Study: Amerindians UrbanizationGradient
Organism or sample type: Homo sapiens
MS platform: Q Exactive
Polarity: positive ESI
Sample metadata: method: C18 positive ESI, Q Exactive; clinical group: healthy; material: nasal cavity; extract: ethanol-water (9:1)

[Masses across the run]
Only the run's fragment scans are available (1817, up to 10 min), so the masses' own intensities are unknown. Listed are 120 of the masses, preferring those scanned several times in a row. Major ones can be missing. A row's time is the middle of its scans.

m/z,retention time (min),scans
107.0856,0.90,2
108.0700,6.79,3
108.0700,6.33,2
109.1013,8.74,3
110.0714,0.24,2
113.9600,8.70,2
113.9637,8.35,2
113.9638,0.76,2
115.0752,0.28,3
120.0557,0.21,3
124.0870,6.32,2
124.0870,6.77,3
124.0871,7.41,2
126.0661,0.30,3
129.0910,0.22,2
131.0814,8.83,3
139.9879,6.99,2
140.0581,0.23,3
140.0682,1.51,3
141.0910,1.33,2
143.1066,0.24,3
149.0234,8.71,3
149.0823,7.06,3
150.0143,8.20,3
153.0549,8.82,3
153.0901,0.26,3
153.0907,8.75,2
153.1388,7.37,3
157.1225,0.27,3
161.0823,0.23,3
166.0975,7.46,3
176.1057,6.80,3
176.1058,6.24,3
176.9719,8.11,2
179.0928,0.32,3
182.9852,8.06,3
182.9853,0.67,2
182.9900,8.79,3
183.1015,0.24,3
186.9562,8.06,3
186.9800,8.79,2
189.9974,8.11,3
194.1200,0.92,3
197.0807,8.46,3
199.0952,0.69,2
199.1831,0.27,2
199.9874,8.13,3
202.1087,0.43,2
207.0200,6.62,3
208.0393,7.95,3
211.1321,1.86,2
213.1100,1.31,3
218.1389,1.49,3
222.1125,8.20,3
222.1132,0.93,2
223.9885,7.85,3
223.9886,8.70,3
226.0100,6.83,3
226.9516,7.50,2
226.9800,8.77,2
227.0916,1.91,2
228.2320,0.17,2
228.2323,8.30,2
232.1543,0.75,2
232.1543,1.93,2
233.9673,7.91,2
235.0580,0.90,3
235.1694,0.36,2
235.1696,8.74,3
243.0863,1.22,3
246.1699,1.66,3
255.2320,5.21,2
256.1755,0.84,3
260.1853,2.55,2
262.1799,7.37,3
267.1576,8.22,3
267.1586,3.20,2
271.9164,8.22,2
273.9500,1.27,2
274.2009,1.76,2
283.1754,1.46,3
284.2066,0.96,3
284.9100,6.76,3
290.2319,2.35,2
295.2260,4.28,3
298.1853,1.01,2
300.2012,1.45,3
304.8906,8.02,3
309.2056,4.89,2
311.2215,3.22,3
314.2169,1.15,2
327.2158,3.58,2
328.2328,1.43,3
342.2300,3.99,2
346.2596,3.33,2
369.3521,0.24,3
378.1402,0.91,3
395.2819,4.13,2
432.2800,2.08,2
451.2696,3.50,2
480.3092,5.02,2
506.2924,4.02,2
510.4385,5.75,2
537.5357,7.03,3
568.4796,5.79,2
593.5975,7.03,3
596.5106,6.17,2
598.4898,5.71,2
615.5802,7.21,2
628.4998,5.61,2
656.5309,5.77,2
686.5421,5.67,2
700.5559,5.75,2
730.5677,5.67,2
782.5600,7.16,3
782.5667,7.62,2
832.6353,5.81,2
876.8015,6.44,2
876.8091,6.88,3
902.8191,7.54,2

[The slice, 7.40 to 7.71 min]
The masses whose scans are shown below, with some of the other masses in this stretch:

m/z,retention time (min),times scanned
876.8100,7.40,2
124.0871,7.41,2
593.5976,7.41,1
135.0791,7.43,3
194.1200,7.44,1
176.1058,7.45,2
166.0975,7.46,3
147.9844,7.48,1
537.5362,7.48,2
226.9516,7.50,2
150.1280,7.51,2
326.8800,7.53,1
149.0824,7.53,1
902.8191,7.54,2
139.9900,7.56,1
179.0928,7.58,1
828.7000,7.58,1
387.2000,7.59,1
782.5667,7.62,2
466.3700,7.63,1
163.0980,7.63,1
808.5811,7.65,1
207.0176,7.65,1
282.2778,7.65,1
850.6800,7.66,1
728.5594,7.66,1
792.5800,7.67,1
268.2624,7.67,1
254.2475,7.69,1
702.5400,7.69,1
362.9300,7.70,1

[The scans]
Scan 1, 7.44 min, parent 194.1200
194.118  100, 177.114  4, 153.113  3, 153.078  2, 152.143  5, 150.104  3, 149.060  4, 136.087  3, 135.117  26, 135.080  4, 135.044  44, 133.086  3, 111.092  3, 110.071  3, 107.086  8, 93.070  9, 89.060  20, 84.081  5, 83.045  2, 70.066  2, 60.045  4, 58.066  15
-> Ion C11H16NO2+, likely [M+H]+ of C11H15NO2; structure open.
Annotated peaks:
  194.118: C11H16NO2+ precursor
  149.060: C9H9O2+ loss of C2H7N
  135.117: C10H15+ loss of CHNO2
  135.080: C9H11O+ loss of C2H5NO
  135.044: C8H7O2+ loss of C3H9N
  107.086: C8H11+ loss of C3H5NO2
  93.070: C7H9+
  84.081: C5H10N+
  70.066: C4H8N+
  60.045: C2H6NO+
  58.066: C3H8N+

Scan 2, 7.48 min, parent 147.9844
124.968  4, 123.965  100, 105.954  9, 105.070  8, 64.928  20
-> Likely inorganic or metal-containing ion.

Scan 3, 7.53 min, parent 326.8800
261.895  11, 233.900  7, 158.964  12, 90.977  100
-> Likely inorganic or metal-containing ion.

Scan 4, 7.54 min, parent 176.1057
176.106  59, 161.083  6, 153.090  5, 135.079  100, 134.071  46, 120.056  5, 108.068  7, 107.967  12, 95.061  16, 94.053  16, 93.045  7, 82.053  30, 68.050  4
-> Unassigned.

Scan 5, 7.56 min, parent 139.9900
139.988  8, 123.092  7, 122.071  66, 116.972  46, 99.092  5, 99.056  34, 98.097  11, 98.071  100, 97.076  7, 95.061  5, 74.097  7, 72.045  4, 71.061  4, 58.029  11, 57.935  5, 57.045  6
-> Likely inorganic or metal-containing ion. A better scan would help confirm this.

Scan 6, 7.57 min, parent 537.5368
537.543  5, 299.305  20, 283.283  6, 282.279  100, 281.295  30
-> Tentatively N-[2-(hexadecanoylamino)ethyl]hexadecanamide, CCCCCCCCCCCCCCCC(=O)NCCNC(=O)CCCCCCCCCCCCCCC or a related isomer (C34H68N2O2, [M+H]+).
Annotated peaks:
  299.305: C18H39N2O+
  282.279: C18H36NO+
  281.295: C18H37N2+

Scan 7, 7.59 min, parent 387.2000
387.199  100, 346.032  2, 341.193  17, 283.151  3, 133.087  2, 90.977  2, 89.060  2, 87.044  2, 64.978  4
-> Best ion formula, uncertain: C17H32NaO8+. This ion alone may not settle the call.
Annotated peaks:
  387.199: C17H32NaO8+ precursor
  341.193: C16H30NaO6+ loss of CH2O2
  283.151: C13H24NaO5+
  133.087: C6H13O3+
  89.060: C4H9O2+
  87.044: C4H7O2+

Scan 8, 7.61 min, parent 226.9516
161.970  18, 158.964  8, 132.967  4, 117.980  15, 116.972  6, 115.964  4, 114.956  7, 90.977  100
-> Likely salt cluster ion.

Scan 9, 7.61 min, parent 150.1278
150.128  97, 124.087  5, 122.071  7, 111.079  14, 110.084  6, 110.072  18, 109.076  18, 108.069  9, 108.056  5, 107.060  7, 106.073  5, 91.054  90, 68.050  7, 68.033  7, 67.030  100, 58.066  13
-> The ion is C10H16N+.

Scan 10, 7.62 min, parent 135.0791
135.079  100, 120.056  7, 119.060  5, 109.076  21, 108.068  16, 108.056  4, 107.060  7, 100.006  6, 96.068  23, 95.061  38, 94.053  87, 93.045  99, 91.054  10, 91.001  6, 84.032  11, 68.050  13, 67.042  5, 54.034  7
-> Precursor loses HCN to 108.068. Low-mass fragments fit 120.056 C6H6N3+, 107.060 C6H7N2+, 95.061 C5H7N2+, 93.045 C5H5N2+, 91.054 C7H7+, 68.050 C4H6N+.

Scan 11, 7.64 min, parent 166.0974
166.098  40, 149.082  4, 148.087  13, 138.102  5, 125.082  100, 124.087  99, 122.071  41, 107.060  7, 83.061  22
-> Ion C8H12N3O+, likely [M+H]+ of C8H11N3O; structure open.
Annotated peaks:
  166.098: C8H12N3O+ precursor
  148.087: C8H10N3+ loss of H2O
  138.102: C7H12N3+ loss of CO
  124.087: C6H10N3+ loss of C2H2O
  122.071: C6H8N3+ loss of C2H4O
  107.060: C6H7N2+ loss of C2H5NO
  83.061: C4H7N2+ loss of C4H5NO
Structure candidates for C8H11N3O [M+H]+, most likely first:
  N-[(2-methylpyrimidin-4-yl)methyl]acetamide, CC(=O)NCc1ccnc(C)n1, p=0.05
  CC(=O)Cc1cnc(C)nc1N (in silico), p=0.05
  Cc1ncc(CCC=O)c(N)n1 (in silico), p=0.03
  not listed, p=0.87

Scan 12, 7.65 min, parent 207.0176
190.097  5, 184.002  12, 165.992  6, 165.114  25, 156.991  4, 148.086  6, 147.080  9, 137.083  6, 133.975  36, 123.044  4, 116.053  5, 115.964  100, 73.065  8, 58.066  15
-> Likely inorganic or metal-containing ion. A better scan would help confirm this.

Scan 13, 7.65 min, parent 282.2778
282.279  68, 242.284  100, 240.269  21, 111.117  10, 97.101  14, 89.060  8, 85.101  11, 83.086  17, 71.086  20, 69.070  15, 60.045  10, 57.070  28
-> Best ion formula, uncertain: C18H36NO+.
Annotated peaks:
  282.279: C18H36NO+ precursor
  240.269: C16H34N+ loss of C2H2O
  111.117: C8H15+
  97.101: C7H13+
  85.101: C6H13+
  83.086: C6H11+
  71.086: C5H11+
  69.070: C5H9+
  60.045: C2H6NO+
  57.070: C4H9+
Structure candidates for C18H37NO2 [M+H-H2O]+, most likely first:
  N-[(2S,3R)-3-hydroxyhexadecan-2-yl]acetamide, CCCCCCCCCCCCCC(O)C(C)NC(C)=O, p=0.13
  N-(16-hydroxyhexadecyl)acetamide, CC(=O)NCCCCCCCCCCCCCCCCO, p=0.05
  N-(1-hydroxyhexadecan-2-yl)acetamide, CCCCCCCCCCCCCCC(CO)NC(C)=O, p=0.03
  not listed, p=0.79

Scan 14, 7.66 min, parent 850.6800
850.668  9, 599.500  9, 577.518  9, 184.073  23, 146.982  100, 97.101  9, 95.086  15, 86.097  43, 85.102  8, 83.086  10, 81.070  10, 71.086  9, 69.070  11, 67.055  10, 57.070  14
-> Best ion formula, uncertain: C47H94N3NaO6P+. This ion alone may not settle the call.
Annotated peaks:
  850.668: C47H94N3NaO6P+ precursor
  146.982: C2H5NaO4P+
  97.101: C7H13+
  95.086: C7H11+
  86.097: C5H12N+
  85.102: C6H13+
  83.086: C6H11+
  81.070: C6H9+
  71.086: C5H11+
  69.070: C5H9+
  67.055: C5H7+
  57.070: C4H9+

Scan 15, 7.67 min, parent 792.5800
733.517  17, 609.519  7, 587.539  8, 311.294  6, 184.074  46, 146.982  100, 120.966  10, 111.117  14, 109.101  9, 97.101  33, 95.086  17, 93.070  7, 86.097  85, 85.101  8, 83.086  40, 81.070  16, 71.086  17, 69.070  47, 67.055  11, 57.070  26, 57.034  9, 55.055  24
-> Low-mass fragments fit 111.117 C8H15+, 109.101 C8H13+, 97.101 C7H13+, 95.086 C7H11+, 93.070 C7H9+, 86.097 C5H12N+, 85.101 C6H13+, 83.086 C6H11+, 81.070 C6H9+, 71.086 C5H11+, 69.070 C5H9+, 67.055 C5H7+, 57.070 C4H9+, 57.034 C3H5O+, 55.055 C4H7+.

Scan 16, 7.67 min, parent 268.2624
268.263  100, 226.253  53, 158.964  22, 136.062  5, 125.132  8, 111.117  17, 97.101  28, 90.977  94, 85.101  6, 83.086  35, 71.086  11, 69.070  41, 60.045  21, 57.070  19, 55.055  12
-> Best ion formula, uncertain: C17H34NO+.
Annotated peaks:
  268.263: C17H34NO+ precursor
  226.253: C15H32N+ loss of C2H2O
  125.132: C9H17+
  111.117: C8H15+
  97.101: C7H13+
  85.101: C6H13+
  83.086: C6H11+
  71.086: C5H11+
  69.070: C5H9+
  60.045: C2H6NO+
  57.070: C4H9+
  55.055: C4H7+
Structure candidates for C17H33NO [M+H]+, most likely first:
  N-[(E)-pentadec-2-enyl]acetamide, CCCCCCCCCCCCC=CCNC(C)=O, p=0.37
  not listed, p=0.63

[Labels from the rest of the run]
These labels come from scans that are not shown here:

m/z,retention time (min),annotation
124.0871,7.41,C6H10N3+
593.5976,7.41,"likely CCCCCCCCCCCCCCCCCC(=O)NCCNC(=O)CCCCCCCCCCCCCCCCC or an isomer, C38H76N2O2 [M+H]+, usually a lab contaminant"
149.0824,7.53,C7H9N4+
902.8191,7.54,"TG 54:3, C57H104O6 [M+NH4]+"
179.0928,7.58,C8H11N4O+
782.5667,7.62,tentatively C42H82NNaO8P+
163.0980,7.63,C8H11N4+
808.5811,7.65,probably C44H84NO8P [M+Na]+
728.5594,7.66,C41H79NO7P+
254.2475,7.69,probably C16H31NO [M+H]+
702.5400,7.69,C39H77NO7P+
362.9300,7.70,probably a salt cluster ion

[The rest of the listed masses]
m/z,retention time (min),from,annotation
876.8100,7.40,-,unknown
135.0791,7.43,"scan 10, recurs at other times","unknown (perhaps background, or a peak's tail)"
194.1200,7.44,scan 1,probably C11H15NO2 [M+H]+
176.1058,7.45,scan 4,unknown
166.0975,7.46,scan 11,probably C8H11N3O [M+H]+
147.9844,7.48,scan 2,probably an inorganic or metal-containing ion
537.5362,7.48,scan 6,"tentatively N-[2-(hexadecanoylamino)ethyl]hexadecanamide or an isomer, C34H68N2O2 [M+H]+, usually a lab contaminant"
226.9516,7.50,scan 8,probably a salt cluster ion
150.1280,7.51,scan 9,probably C10H16N+
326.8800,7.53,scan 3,probably an inorganic or metal-containing ion
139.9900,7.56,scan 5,probably an inorganic or metal-containing ion
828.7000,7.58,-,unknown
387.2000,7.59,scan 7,tentatively C17H32NaO8+
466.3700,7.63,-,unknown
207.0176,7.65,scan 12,probably an inorganic or metal-containing ion
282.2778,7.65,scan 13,tentatively C18H36NO+
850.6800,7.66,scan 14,tentatively C47H94N3NaO6P+
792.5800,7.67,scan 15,unknown
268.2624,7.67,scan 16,tentatively C17H34NO+